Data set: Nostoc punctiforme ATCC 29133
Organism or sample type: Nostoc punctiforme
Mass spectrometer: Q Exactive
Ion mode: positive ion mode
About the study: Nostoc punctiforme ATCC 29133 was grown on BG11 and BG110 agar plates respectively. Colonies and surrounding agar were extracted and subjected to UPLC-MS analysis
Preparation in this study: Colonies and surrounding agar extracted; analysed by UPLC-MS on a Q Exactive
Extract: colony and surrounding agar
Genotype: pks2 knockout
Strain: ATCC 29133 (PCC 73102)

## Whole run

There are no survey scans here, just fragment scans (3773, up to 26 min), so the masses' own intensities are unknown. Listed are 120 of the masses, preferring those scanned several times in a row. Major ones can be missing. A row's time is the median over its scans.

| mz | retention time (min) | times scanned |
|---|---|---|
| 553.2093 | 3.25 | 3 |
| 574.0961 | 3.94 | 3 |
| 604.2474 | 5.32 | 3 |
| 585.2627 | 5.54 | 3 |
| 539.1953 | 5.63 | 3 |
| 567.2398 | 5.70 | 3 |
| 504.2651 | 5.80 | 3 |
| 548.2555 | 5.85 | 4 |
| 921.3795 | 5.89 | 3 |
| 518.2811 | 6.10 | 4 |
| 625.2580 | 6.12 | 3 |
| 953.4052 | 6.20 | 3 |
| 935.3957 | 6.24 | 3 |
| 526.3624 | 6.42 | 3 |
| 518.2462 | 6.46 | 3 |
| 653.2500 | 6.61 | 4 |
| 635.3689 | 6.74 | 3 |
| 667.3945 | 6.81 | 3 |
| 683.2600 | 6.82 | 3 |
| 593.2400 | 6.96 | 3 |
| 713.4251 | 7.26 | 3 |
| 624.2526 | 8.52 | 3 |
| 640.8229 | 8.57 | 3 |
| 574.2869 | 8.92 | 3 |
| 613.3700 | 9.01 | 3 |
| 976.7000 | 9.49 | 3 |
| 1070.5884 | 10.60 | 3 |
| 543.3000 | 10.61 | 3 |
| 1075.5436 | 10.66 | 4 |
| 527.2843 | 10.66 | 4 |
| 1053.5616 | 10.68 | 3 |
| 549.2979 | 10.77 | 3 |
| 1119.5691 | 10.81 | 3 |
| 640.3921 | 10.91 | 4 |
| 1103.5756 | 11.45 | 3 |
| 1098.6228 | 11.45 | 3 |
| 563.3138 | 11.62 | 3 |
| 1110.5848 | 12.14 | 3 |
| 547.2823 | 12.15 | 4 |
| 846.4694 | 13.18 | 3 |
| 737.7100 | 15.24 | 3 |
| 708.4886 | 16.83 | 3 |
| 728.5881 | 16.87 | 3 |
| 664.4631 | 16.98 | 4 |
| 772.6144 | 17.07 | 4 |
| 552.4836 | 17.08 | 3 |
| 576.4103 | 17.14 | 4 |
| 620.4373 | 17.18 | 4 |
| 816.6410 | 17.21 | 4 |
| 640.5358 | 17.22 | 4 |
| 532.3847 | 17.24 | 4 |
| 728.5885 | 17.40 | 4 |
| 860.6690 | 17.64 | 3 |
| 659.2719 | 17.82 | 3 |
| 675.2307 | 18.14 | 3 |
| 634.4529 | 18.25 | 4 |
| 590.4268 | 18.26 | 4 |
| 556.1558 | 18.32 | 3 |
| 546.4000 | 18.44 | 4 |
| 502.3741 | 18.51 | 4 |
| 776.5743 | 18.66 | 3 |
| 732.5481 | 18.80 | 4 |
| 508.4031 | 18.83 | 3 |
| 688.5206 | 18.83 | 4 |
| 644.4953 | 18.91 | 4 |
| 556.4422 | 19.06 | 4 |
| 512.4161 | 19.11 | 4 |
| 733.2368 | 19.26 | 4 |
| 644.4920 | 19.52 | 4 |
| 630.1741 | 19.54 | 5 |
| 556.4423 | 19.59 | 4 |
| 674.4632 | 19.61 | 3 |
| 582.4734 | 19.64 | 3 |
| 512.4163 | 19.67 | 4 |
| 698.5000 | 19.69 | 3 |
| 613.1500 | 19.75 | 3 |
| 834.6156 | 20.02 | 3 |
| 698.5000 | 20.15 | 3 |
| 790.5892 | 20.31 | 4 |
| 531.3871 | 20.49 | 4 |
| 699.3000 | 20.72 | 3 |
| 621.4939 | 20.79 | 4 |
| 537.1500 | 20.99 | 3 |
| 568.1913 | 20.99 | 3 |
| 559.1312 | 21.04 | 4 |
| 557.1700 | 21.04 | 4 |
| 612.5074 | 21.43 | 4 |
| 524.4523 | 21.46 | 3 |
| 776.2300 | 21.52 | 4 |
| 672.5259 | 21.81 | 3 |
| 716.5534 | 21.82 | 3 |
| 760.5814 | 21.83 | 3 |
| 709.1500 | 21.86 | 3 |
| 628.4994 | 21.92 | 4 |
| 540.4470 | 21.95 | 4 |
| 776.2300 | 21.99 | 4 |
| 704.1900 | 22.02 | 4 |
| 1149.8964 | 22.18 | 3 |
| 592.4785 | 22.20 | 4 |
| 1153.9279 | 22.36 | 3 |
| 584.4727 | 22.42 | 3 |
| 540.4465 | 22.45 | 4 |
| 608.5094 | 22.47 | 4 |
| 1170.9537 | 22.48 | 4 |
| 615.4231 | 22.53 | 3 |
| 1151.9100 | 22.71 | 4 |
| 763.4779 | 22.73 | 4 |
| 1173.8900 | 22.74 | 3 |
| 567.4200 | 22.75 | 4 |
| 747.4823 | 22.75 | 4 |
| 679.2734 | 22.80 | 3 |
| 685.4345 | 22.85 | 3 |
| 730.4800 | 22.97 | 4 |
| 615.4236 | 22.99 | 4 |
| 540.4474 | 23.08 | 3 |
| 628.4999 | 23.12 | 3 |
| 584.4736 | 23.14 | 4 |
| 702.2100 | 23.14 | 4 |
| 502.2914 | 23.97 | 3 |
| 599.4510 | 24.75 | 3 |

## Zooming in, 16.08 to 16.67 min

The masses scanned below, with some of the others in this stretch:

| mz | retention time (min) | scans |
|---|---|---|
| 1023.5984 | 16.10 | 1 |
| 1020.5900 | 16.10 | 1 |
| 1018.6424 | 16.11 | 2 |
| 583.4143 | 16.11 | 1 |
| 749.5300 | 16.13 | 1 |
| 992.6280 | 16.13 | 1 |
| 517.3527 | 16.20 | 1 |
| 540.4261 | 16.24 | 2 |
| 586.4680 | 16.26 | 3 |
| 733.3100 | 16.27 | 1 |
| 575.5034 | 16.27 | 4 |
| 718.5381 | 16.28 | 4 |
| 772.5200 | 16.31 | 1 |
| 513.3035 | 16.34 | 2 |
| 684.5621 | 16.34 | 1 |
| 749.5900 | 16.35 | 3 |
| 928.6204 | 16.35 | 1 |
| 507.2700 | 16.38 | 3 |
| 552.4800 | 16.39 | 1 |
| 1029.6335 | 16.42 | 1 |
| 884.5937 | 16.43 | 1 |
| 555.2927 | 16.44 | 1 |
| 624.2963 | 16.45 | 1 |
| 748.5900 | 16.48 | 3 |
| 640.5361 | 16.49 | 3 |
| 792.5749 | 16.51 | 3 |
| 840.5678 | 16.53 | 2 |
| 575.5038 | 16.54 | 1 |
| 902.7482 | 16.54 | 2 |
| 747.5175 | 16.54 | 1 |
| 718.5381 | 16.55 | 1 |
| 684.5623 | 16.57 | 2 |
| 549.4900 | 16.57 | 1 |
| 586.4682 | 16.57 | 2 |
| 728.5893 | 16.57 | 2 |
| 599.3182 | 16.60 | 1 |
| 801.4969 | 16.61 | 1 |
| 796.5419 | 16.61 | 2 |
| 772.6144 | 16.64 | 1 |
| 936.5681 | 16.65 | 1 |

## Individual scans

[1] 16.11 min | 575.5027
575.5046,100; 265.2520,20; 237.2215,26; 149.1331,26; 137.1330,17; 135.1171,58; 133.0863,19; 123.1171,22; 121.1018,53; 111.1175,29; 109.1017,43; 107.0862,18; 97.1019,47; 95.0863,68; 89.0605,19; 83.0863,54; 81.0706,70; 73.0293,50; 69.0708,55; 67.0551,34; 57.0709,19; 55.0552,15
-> Best ion formula, uncertain: C37H67O4+. Confidence 0.78. Class: Glycerolipids.
Fragment ions:
  55.0552 = C4H7+
  57.0709 = C4H9+
  67.0551 = C5H7+
  69.0708 = C5H9+
  73.0293 = C3H5O2+
  81.0706 = C6H9+
  83.0863 = C6H11+
  95.0863 = C7H11+
  97.1019 = C7H13+
  107.0862 = C8H11+
  109.1017 = C8H13+
  111.1175 = C8H15+
  121.1018 = C9H13+
  123.1171 = C9H15+
  135.1171 = C10H15+
  137.1330 = C10H17+
  149.1331 = C11H17+
  237.2215 = C16H29O+
  575.5046 = C37H67O4+ (precursor)

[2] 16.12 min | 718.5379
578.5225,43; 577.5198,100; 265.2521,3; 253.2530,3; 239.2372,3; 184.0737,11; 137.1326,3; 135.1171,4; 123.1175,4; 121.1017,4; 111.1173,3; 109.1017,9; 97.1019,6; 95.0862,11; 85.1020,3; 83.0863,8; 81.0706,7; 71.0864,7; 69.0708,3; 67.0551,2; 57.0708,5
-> Ion formula C39H77NO8P+; adduct and structure open. Confidence 1.00. Class: Glycerophospholipids.
Fragment ions:
  57.0708 = C4H9+
  71.0864 = C5H11+
  81.0706 = C6H9+
  83.0863 = C6H11+
  95.0862 = C7H11+
  97.1019 = C7H13+
  109.1017 = C8H13+
  121.1017 = C9H13+
  123.1175 = C9H15+
  184.0737 = C5H15NO4P+
  577.5198 = C37H69O4+

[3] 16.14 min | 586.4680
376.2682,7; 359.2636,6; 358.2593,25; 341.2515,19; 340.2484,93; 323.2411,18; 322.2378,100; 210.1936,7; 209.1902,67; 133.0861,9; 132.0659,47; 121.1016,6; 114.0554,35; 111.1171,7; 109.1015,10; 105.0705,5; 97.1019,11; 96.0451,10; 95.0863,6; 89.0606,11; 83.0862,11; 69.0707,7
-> C33H64NO7+; most likely C33H63NO7 as [M+H]+. No structure assigned. Confidence 0.98.
Fragment ions:
  69.0707 = C5H9+
  83.0862 = C6H11+
  95.0863 = C7H11+
  96.0451 = C5H6NO+
  97.1019 = C7H13+
  105.0705 = C8H9+
  109.1015 = C8H13+
  111.1171 = C8H15+
  114.0554 = C5H8NO2+
  121.1016 = C9H13+
  132.0659 = C5H10NO3+
  209.1902 = C14H25O+
  322.2378 = C19H32NO3+
  340.2484 = C19H34NO4+
  358.2593 = C19H36NO5+

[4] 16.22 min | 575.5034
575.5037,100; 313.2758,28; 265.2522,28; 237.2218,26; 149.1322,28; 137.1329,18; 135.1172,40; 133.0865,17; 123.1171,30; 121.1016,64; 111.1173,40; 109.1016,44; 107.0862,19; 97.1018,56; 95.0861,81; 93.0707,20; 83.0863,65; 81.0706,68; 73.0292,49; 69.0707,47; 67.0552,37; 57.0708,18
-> Ion formula C37H67O4+; adduct and structure open. Confidence 1.00. Class: Glycerolipids.
Fragment ions:
  57.0708 = C4H9+
  67.0552 = C5H7+
  69.0707 = C5H9+
  73.0292 = C3H5O2+
  81.0706 = C6H9+
  83.0863 = C6H11+
  93.0707 = C7H9+
  95.0861 = C7H11+
  97.1018 = C7H13+
  107.0862 = C8H11+
  109.1016 = C8H13+
  111.1173 = C8H15+
  121.1016 = C9H13+
  123.1171 = C9H15+
  135.1172 = C10H15+
  137.1329 = C10H17+
  149.1322 = C11H17+
  237.2218 = C16H29O+
  265.2522 = C18H33O+
  313.2758 = C19H37O3+
  575.5037 = C37H67O4+ (precursor)

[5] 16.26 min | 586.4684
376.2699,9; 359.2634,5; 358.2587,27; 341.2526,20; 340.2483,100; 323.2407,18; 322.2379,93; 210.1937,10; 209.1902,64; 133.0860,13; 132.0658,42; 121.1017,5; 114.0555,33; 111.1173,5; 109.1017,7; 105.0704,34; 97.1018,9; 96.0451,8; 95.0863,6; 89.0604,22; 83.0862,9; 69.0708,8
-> C33H64NO7+; most likely C33H63NO7 as [M+H]+. No structure assigned. Confidence 0.98.
Fragment ions:
  69.0708 = C5H9+
  83.0862 = C6H11+
  95.0863 = C7H11+
  96.0451 = C5H6NO+
  97.1018 = C7H13+
  105.0704 = C8H9+
  109.1017 = C8H13+
  111.1173 = C8H15+
  114.0555 = C5H8NO2+
  121.1017 = C9H13+
  132.0658 = C5H10NO3+
  209.1902 = C14H25O+
  322.2379 = C19H32NO3+
  340.2483 = C19H34NO4+
  358.2587 = C19H36NO5+
  376.2699 = C19H38NO6+

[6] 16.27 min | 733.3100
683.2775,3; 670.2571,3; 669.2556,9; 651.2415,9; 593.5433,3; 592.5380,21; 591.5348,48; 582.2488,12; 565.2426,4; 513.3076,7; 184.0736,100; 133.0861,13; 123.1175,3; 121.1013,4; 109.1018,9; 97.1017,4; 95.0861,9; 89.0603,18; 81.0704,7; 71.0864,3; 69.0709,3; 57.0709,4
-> Low-mass fragments fit 109.1018 C8H13+, 95.0861 C7H11+, 89.0603 C4H9O2+, 81.0704 C6H9+. Possible markers: 89.0603 (polyethylene glycol unit).

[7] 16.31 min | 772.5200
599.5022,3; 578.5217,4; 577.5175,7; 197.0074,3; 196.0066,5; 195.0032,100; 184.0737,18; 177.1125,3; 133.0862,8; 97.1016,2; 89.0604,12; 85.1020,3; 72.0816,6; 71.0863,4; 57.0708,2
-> Low-mass fragments fit 89.0604 C4H9O2+, 72.0816 C4H10N+.

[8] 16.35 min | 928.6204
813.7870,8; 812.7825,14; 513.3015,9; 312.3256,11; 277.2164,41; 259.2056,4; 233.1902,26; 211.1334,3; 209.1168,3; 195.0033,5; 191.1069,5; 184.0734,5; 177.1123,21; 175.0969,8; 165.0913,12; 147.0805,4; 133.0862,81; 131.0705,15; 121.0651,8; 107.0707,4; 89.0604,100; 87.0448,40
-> C46H90NO17+; most likely C46H86O17 as [M+NH4]+. No structure assigned. Confidence 0.76.
Ranked candidates for C46H86O17 [M+NH4]+:
  CC(C)(C)CC(C)(C)c1ccc(OCCOCCOCCOCCOCCOCCOCCOCCOCCOCCOCCOCCOCCOCCOCCOCCO)cc1 0.32
  CCCCCCCCc1ccc(OCCOCCOCCOCCOCCOCCOCCOCCOCCOCCOCCOCCOCCOCCOCCOCCO)cc1 0.14
  none of these 0.54
Fragment ions:
  87.0448 = C4H7O2+
  89.0604 = C4H9O2+
  121.0651 = C8H9O+
  131.0705 = C6H11O3+
  133.0862 = C6H13O3+
  165.0913 = C10H13O2+
  175.0969 = C8H15O4+
  177.1123 = C8H17O4+
  191.1069 = C12H15O2+
  233.1902 = C16H25O+
  259.2056 = C18H27O+
  277.2164 = C18H29O2+
  312.3256 = C20H42NO+

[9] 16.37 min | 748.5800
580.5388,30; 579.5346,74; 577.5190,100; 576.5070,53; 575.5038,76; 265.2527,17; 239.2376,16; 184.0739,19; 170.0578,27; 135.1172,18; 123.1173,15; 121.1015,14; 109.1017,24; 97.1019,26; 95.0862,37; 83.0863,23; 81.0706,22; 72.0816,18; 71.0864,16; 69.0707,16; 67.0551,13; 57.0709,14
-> Low-mass fragments fit 135.1172 C10H15+, 123.1173 C9H15+, 121.1015 C9H13+, 109.1017 C8H13+, 97.1019 C7H13+, 95.0862 C7H11+, 83.0863 C6H11+, 81.0706 C6H9+, 72.0816 C4H10N+, 71.0864 C5H11+, 69.0707 C5H9+, 67.0551 C5H7+, 57.0709 C4H9+.

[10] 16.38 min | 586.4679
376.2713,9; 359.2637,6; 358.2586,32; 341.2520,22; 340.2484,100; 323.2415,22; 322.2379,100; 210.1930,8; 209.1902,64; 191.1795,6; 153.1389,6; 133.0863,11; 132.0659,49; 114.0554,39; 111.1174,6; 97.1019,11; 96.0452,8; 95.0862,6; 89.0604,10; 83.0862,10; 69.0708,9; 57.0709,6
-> C33H64NO7+; most likely C33H63NO7 as [M+H]+. No structure assigned. Confidence 0.98.
Fragment ions:
  57.0709 = C4H9+
  69.0708 = C5H9+
  83.0862 = C6H11+
  95.0862 = C7H11+
  96.0452 = C5H6NO+
  97.1019 = C7H13+
  111.1174 = C8H15+
  114.0554 = C5H8NO2+
  132.0659 = C5H10NO3+
  191.1795 = C14H23+
  209.1902 = C14H25O+
  322.2379 = C19H32NO3+
  340.2484 = C19H34NO4+
  358.2586 = C19H36NO5+
  376.2713 = C19H38NO6+

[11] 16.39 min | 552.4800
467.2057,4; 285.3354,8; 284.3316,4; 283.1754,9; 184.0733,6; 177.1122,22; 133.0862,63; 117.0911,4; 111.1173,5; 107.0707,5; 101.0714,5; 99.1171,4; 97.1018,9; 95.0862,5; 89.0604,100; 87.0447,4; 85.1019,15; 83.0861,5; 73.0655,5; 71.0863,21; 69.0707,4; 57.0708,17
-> C30H66NO7+; most likely C30H62O7 as [M+NH4]+. No structure assigned. Confidence 0.97.
Fragment ions:
  57.0708 = C4H9+
  71.0863 = C5H11+
  73.0655 = C4H9O+
  83.0861 = C6H11+
  85.1019 = C6H13+
  95.0862 = C7H11+
  97.1018 = C7H13+
  99.1171 = C7H15+
  107.0707 = C4H11O3+
  111.1173 = C8H15+
  117.0911 = C6H13O2+
  283.1754 = C12H27O7+
  284.3316 = C19H42N+

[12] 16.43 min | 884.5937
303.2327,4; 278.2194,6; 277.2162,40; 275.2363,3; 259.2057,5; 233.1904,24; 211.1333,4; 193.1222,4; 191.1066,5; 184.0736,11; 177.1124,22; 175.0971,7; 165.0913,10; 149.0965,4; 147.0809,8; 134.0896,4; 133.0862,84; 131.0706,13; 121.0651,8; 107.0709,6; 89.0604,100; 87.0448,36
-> Tentatively CC(C)(C)CC(C)(C)c1ccc(OCCOCCOCCOCCOCCOCCOCCOCCOCCOCCOCCOCCOCCOCCOCCO)cc1 (C44H82O16, [M+NH4]+). Confidence 0.55.
Ranked candidates for C44H82O16 [M+NH4]+:
  CC(C)(C)CC(C)(C)c1ccc(OCCOCCOCCOCCOCCOCCOCCOCCOCCOCCOCCOCCOCCOCCOCCO)cc1 0.55
  none of these 0.45
Fragment ions:
  87.0448 = C4H7O2+
  89.0604 = C4H9O2+
  107.0709 = C4H11O3+
  121.0651 = C8H9O+
  131.0706 = C6H11O3+
  133.0862 = C6H13O3+
  147.0809 = C10H11O+
  149.0965 = C10H13O+
  165.0913 = C10H13O2+
  175.0971 = C8H15O4+
  177.1124 = C8H17O4+
  191.1066 = C12H15O2+
  233.1904 = C16H25O+
  259.2057 = C18H27O+
  277.2162 = C18H29O2+

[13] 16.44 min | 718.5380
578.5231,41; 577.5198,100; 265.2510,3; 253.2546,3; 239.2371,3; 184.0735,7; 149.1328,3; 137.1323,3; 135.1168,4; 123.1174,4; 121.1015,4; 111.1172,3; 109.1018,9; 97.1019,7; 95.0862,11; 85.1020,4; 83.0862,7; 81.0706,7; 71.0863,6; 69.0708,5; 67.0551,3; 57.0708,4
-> Ion formula C39H77NO8P+; adduct and structure open. Confidence 1.00. Class: Glycerophospholipids.
Fragment ions:
  57.0708 = C4H9+
  69.0708 = C5H9+
  71.0863 = C5H11+
  81.0706 = C6H9+
  83.0862 = C6H11+
  85.1020 = C6H13+
  95.0862 = C7H11+
  97.1019 = C7H13+
  109.1018 = C8H13+
  123.1174 = C9H15+
  184.0735 = C5H15NO4P+
  577.5198 = C37H69O4+

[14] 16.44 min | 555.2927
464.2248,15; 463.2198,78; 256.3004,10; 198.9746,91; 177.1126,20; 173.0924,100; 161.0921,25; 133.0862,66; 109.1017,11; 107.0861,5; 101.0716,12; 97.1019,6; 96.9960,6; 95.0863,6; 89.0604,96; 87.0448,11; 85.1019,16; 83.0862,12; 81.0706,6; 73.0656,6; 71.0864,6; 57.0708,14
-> Low-mass fragments fit 161.0921 C6H13N2O3+, 109.1017 C8H13+, 107.0861 C8H11+, 101.0716 C4H9N2O+, 97.1019 C7H13+, 95.0863 C7H11+, 89.0604 C4H9O2+, 87.0448 C4H7O2+, 85.1019 C6H13+, 83.0862 C6H11+, 81.0706 C6H9+, 73.0656 C4H9O+, 71.0864 C5H11+, 57.0708 C4H9+. Possible markers: 89.0604 (polyethylene glycol unit).

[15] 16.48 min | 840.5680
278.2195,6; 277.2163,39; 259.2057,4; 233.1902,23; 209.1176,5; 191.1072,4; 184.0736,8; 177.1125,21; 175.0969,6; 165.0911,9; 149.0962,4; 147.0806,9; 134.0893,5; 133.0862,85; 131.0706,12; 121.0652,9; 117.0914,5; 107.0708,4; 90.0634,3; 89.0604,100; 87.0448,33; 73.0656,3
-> C42H82NO15+; most likely C42H78O15 as [M+NH4]+. No structure assigned. Confidence 0.73.
Fragment ions:
  87.0448 = C4H7O2+
  89.0604 = C4H9O2+
  107.0708 = C4H11O3+
  117.0914 = C6H13O2+
  121.0652 = C8H9O+
  131.0706 = C6H11O3+
  133.0862 = C6H13O3+
  147.0806 = C10H11O+
  149.0962 = C10H13O+
  165.0911 = C10H13O2+
  175.0969 = C8H15O4+
  177.1125 = C8H17O4+
  191.1072 = C12H15O2+
  209.1176 = C12H17O3+
  233.1902 = C16H25O+
  259.2057 = C18H27O+
  277.2163 = C18H29O2+

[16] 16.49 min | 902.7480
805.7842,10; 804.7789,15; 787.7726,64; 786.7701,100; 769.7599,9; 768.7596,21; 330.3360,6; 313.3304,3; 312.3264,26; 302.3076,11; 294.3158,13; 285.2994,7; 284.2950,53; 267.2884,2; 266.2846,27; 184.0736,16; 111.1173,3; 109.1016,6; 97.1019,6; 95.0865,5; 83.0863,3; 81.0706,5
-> Precursor loses H3PO4 to 804.7789. Low-mass fragments fit 109.1016 C8H13+, 97.1019 C7H13+, 95.0865 C7H11+, 81.0706 C6H9+.

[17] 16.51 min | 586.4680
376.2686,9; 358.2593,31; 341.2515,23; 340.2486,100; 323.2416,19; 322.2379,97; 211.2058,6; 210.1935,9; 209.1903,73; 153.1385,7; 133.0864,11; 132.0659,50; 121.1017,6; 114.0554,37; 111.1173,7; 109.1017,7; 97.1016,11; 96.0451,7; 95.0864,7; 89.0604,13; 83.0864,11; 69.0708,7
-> C33H64NO7+; most likely C33H63NO7 as [M+H]+. No structure assigned. Confidence 0.98.
Fragment ions:
  69.0708 = C5H9+
  83.0864 = C6H11+
  95.0864 = C7H11+
  96.0451 = C5H6NO+
  97.1016 = C7H13+
  109.1017 = C8H13+
  111.1173 = C8H15+
  114.0554 = C5H8NO2+
  121.1017 = C9H13+
  132.0659 = C5H10NO3+
  209.1903 = C14H25O+
  211.2058 = C14H27O+
  322.2379 = C19H32NO3+
  340.2486 = C19H34NO4+
  358.2593 = C19H36NO5+
  376.2686 = C19H38NO6+

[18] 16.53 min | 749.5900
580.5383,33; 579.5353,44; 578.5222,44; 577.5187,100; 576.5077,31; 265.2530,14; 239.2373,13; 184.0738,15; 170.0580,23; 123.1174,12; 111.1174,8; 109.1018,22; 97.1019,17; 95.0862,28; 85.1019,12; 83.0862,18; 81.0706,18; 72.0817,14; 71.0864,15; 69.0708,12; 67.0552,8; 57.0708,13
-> Tentative formulas, best first: C40H81N2O10+ 0.17. Low-mass fragments fit 123.1174 C9H15+, 111.1174 C8H15+, 109.1018 C8H13+, 97.1019 C7H13+, 95.0862 C7H11+, 85.1019 C6H13+, 83.0862 C6H11+, 81.0706 C6H9+, 72.0817 C4H10N+, 71.0864 C5H11+, 69.0708 C5H9+, 67.0552 C5H7+, 57.0708 C4H9+.

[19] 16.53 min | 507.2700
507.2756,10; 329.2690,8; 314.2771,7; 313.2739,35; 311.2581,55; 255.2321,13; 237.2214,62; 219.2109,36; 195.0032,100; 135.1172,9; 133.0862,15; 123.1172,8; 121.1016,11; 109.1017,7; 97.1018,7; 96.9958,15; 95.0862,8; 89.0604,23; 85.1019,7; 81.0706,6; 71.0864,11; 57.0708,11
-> Probably LPG 16:0, C22H45O9P, as [M+Na]+. Confidence 0.76.
Fragment ions:
  57.0708 = C4H9+
  71.0864 = C5H11+
  81.0706 = C6H9+
  85.1019 = C6H13+
  89.0604 = C4H9O2+
  95.0862 = C7H11+
  97.1018 = C7H13+
  109.1017 = C8H13+
  121.1016 = C9H13+
  123.1172 = C9H15+
  133.0862 = C6H13O3+
  135.1172 = C10H15+
  195.0032 = C3H9NaO6P+
  255.2321 = C16H31O2+
  313.2739 = C19H37O3+
  329.2690 = C19H37O4+
  507.2756 = C22H45NaO9P+ (precursor)

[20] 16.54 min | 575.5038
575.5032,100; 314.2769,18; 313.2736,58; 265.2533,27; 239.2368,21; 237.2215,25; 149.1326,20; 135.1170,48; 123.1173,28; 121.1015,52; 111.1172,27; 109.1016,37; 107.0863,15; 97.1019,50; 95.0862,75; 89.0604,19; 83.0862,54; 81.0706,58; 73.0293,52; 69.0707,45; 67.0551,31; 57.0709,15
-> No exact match. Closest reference: DG 34:1 ([M+H-H2O]+ 577.5190), shifted by -2.0157 (-H2). Ion formula C37H67O4+. The link is tentative.
Fragment ions:
  57.0709 = C4H9+
  67.0551 = C5H7+
  69.0707 = C5H9+
  73.0293 = C3H5O2+
  81.0706 = C6H9+
  83.0862 = C6H11+
  95.0862 = C7H11+
  97.1019 = C7H13+
  107.0863 = C8H11+
  109.1016 = C8H13+
  111.1172 = C8H15+
  121.1015 = C9H13+
  123.1173 = C9H15+
  135.1170 = C10H15+
  149.1326 = C11H17+
  237.2215 = C16H29O+
  239.2368 = C16H31O+
  265.2533 = C18H33O+
  575.5032 = C37H67O4+ (precursor)

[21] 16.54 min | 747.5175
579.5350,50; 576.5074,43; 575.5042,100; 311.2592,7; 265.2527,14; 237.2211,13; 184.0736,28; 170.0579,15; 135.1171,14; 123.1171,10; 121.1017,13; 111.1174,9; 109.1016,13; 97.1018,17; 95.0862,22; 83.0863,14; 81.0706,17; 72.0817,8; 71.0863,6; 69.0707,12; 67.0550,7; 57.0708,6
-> C40H76O10P+; most likely C40H75O10P as [M+H]+. No structure assigned. Confidence 0.96. Class: Glycerophospholipids.
Fragment ions:
  57.0708 = C4H9+
  67.0550 = C5H7+
  69.0707 = C5H9+
  71.0863 = C5H11+
  81.0706 = C6H9+
  83.0863 = C6H11+
  95.0862 = C7H11+
  97.1018 = C7H13+
  109.1016 = C8H13+
  111.1174 = C8H15+
  121.1017 = C9H13+
  123.1171 = C9H15+
  135.1171 = C10H15+
  170.0579 = C8H10O4+•
  237.2211 = C16H29O+
  265.2527 = C18H33O+
  311.2592 = C19H35O3+
  575.5042 = C37H67O4+
  579.5350 = C37H71O4+

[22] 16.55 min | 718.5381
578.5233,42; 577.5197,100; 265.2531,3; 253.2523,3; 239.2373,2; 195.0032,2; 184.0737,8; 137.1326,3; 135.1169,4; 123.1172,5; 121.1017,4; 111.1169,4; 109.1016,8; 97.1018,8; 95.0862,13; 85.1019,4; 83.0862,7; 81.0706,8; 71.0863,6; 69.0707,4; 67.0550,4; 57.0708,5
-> Ion formula C39H77NO8P+; adduct and structure open. Confidence 1.00. Class: Glycerophospholipids.
Fragment ions:
  57.0708 = C4H9+
  69.0707 = C5H9+
  71.0863 = C5H11+
  81.0706 = C6H9+
  83.0862 = C6H11+
  85.1019 = C6H13+
  95.0862 = C7H11+
  97.1018 = C7H13+
  109.1016 = C8H13+
  123.1172 = C9H15+
  135.1169 = C10H15+
  184.0737 = C5H15NO4P+
  577.5197 = C37H69O4+

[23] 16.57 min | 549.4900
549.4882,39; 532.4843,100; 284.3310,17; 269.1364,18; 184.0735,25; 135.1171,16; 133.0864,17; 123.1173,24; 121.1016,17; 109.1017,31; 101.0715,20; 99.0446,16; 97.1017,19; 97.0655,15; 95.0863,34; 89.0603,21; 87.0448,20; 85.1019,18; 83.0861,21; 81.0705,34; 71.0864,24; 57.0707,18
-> Low-mass fragments fit 135.1171 C10H15+, 123.1173 C9H15+, 121.1016 C9H13+, 109.1017 C8H13+, 101.0715 C4H9N2O+, 97.1017 C7H13+, 95.0863 C7H11+, 89.0603 C4H9O2+, 87.0448 C4H7O2+, 85.1019 C6H13+, 83.0861 C6H11+, 81.0705 C6H9+, 71.0864 C5H11+, 57.0707 C4H9+. Possible markers: 89.0603 (polyethylene glycol unit).

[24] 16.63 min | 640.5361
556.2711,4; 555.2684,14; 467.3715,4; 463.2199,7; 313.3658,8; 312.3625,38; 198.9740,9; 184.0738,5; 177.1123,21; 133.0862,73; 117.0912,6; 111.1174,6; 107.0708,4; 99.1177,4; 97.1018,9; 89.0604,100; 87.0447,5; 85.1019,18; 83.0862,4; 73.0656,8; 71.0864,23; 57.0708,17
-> Ion formula C34H74NO9+; adduct and structure open. Confidence 0.98. Class: Organooxygen compounds.
Fragment ions:
  57.0708 = C4H9+
  71.0864 = C5H11+
  73.0656 = C4H9O+
  83.0862 = C6H11+
  85.1019 = C6H13+
  87.0447 = C4H7O2+
  97.1018 = C7H13+
  107.0708 = C4H11O3+
  111.1174 = C8H15+
  117.0912 = C6H13O2+
  312.3625 = C21H46N+

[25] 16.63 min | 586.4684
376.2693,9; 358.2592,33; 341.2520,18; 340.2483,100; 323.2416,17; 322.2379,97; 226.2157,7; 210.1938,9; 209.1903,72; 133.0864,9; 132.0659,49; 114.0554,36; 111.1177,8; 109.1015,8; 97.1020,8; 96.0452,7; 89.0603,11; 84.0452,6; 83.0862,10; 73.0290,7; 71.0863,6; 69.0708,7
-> C33H64NO7+; most likely C33H63NO7 as [M+H]+. No structure assigned. Confidence 0.98.
Fragment ions:
  69.0708 = C5H9+
  71.0863 = C5H11+
  73.0290 = C3H5O2+
  83.0862 = C6H11+
  84.0452 = C4H6NO+
  96.0452 = C5H6NO+
  97.1020 = C7H13+
  109.1015 = C8H13+
  111.1177 = C8H15+
  114.0554 = C5H8NO2+
  132.0659 = C5H10NO3+
  209.1903 = C14H25O+
  322.2379 = C19H32NO3+
  340.2483 = C19H34NO4+
  358.2592 = C19H36NO5+
  376.2693 = C19H38NO6+

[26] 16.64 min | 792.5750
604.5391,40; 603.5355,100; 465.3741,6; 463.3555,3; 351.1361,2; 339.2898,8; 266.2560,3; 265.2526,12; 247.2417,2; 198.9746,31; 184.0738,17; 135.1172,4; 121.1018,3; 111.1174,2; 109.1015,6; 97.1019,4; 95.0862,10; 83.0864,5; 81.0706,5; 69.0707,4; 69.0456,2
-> Best ion formula, uncertain: C42H83NO10P+. Confidence 0.89.
Fragment ions:
  69.0707 = C5H9+
  81.0706 = C6H9+
  83.0864 = C6H11+
  95.0862 = C7H11+
  109.1015 = C8H13+
  184.0738 = C5H15NO4P+
  265.2526 = C18H33O+
  339.2898 = C21H39O3+
  465.3741 = C25H54O5P+
  603.5355 = C39H71O4+

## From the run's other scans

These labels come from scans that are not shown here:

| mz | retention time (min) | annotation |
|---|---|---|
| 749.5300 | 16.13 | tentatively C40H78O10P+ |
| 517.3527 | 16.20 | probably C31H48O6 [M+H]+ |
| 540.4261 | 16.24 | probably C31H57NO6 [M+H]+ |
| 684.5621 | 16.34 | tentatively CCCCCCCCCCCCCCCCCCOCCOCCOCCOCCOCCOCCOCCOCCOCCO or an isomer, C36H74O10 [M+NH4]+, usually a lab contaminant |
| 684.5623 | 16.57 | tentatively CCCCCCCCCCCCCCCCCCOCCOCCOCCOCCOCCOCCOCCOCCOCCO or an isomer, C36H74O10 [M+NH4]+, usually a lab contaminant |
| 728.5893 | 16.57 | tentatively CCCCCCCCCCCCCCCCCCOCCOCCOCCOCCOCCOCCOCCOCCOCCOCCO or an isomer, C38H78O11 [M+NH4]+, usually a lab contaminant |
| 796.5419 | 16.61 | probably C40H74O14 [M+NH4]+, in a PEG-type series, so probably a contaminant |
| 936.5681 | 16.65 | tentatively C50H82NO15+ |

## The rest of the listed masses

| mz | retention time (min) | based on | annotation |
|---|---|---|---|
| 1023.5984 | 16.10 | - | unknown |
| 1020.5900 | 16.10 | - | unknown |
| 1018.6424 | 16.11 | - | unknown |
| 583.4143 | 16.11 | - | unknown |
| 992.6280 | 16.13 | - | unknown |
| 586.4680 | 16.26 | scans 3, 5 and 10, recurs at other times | probably C33H63NO7 [M+H]+ (perhaps background, or a peak's tail) |
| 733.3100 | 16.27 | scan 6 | unknown |
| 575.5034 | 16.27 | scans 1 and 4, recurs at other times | tentatively C37H67O4+ (perhaps background, or a peak's tail) |
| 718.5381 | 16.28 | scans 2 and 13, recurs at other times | C39H77NO8P+ (perhaps background, or a peak's tail) |
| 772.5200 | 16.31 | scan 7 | unknown |
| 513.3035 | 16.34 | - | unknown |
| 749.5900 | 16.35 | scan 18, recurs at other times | unknown (perhaps background, or a peak's tail) |
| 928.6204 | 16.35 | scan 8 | probably C46H86O17 [M+NH4]+, in a PEG-type series, so probably a contaminant |
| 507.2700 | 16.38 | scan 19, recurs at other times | likely LPG 16:0, C22H45O9P [M+Na]+ (perhaps background, or a peak's tail) |
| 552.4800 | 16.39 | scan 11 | probably C30H62O7 [M+NH4]+ |
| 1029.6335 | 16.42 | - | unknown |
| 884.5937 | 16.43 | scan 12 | tentatively CC(C)(C)CC(C)(C)c1ccc(OCCOCCOCCOCCOCCOCCOCCOCCOCCOCCOCCOCCOCCOCCOCCO)cc1, C44H82O16 [M+NH4]+, usually a lab contaminant |
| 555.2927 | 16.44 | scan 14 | unknown |
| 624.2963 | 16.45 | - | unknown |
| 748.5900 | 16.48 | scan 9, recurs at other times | unknown (perhaps background, or a peak's tail) |
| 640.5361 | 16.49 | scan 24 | C34H74NO9+ |
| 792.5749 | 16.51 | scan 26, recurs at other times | tentatively C42H83NO10P+ (perhaps background, or a peak's tail) |
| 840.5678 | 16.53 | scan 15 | probably C42H78O15 [M+NH4]+, in a PEG-type series, so probably a contaminant |
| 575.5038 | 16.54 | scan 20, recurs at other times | C37H67O4+ (perhaps background, or a peak's tail) |
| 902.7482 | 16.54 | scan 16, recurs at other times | unknown (perhaps background, or a peak's tail) |
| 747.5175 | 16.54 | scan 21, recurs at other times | probably C40H75O10P [M+H]+ (perhaps background, or a peak's tail) |
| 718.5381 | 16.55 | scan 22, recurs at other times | C39H77NO8P+ (perhaps background, or a peak's tail) |
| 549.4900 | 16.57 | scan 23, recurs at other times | unknown (perhaps background, or a peak's tail) |
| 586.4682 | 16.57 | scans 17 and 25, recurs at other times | probably C33H63NO7 [M+H]+ (perhaps background, or a peak's tail) |
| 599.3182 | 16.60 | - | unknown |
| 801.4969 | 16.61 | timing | probably [M+Na]+ of the molecule that gives 796.5419 (C40H74O14), in a PEG-type series, so probably a contaminant |
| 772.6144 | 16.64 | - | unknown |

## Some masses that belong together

- At 16.61 min, 2 masses probably come from one molecule, C40H74O14, in a PEG-type series, so probably a contaminant: 796.5419 [M+NH4]+ and 801.4969 [M+Na]+.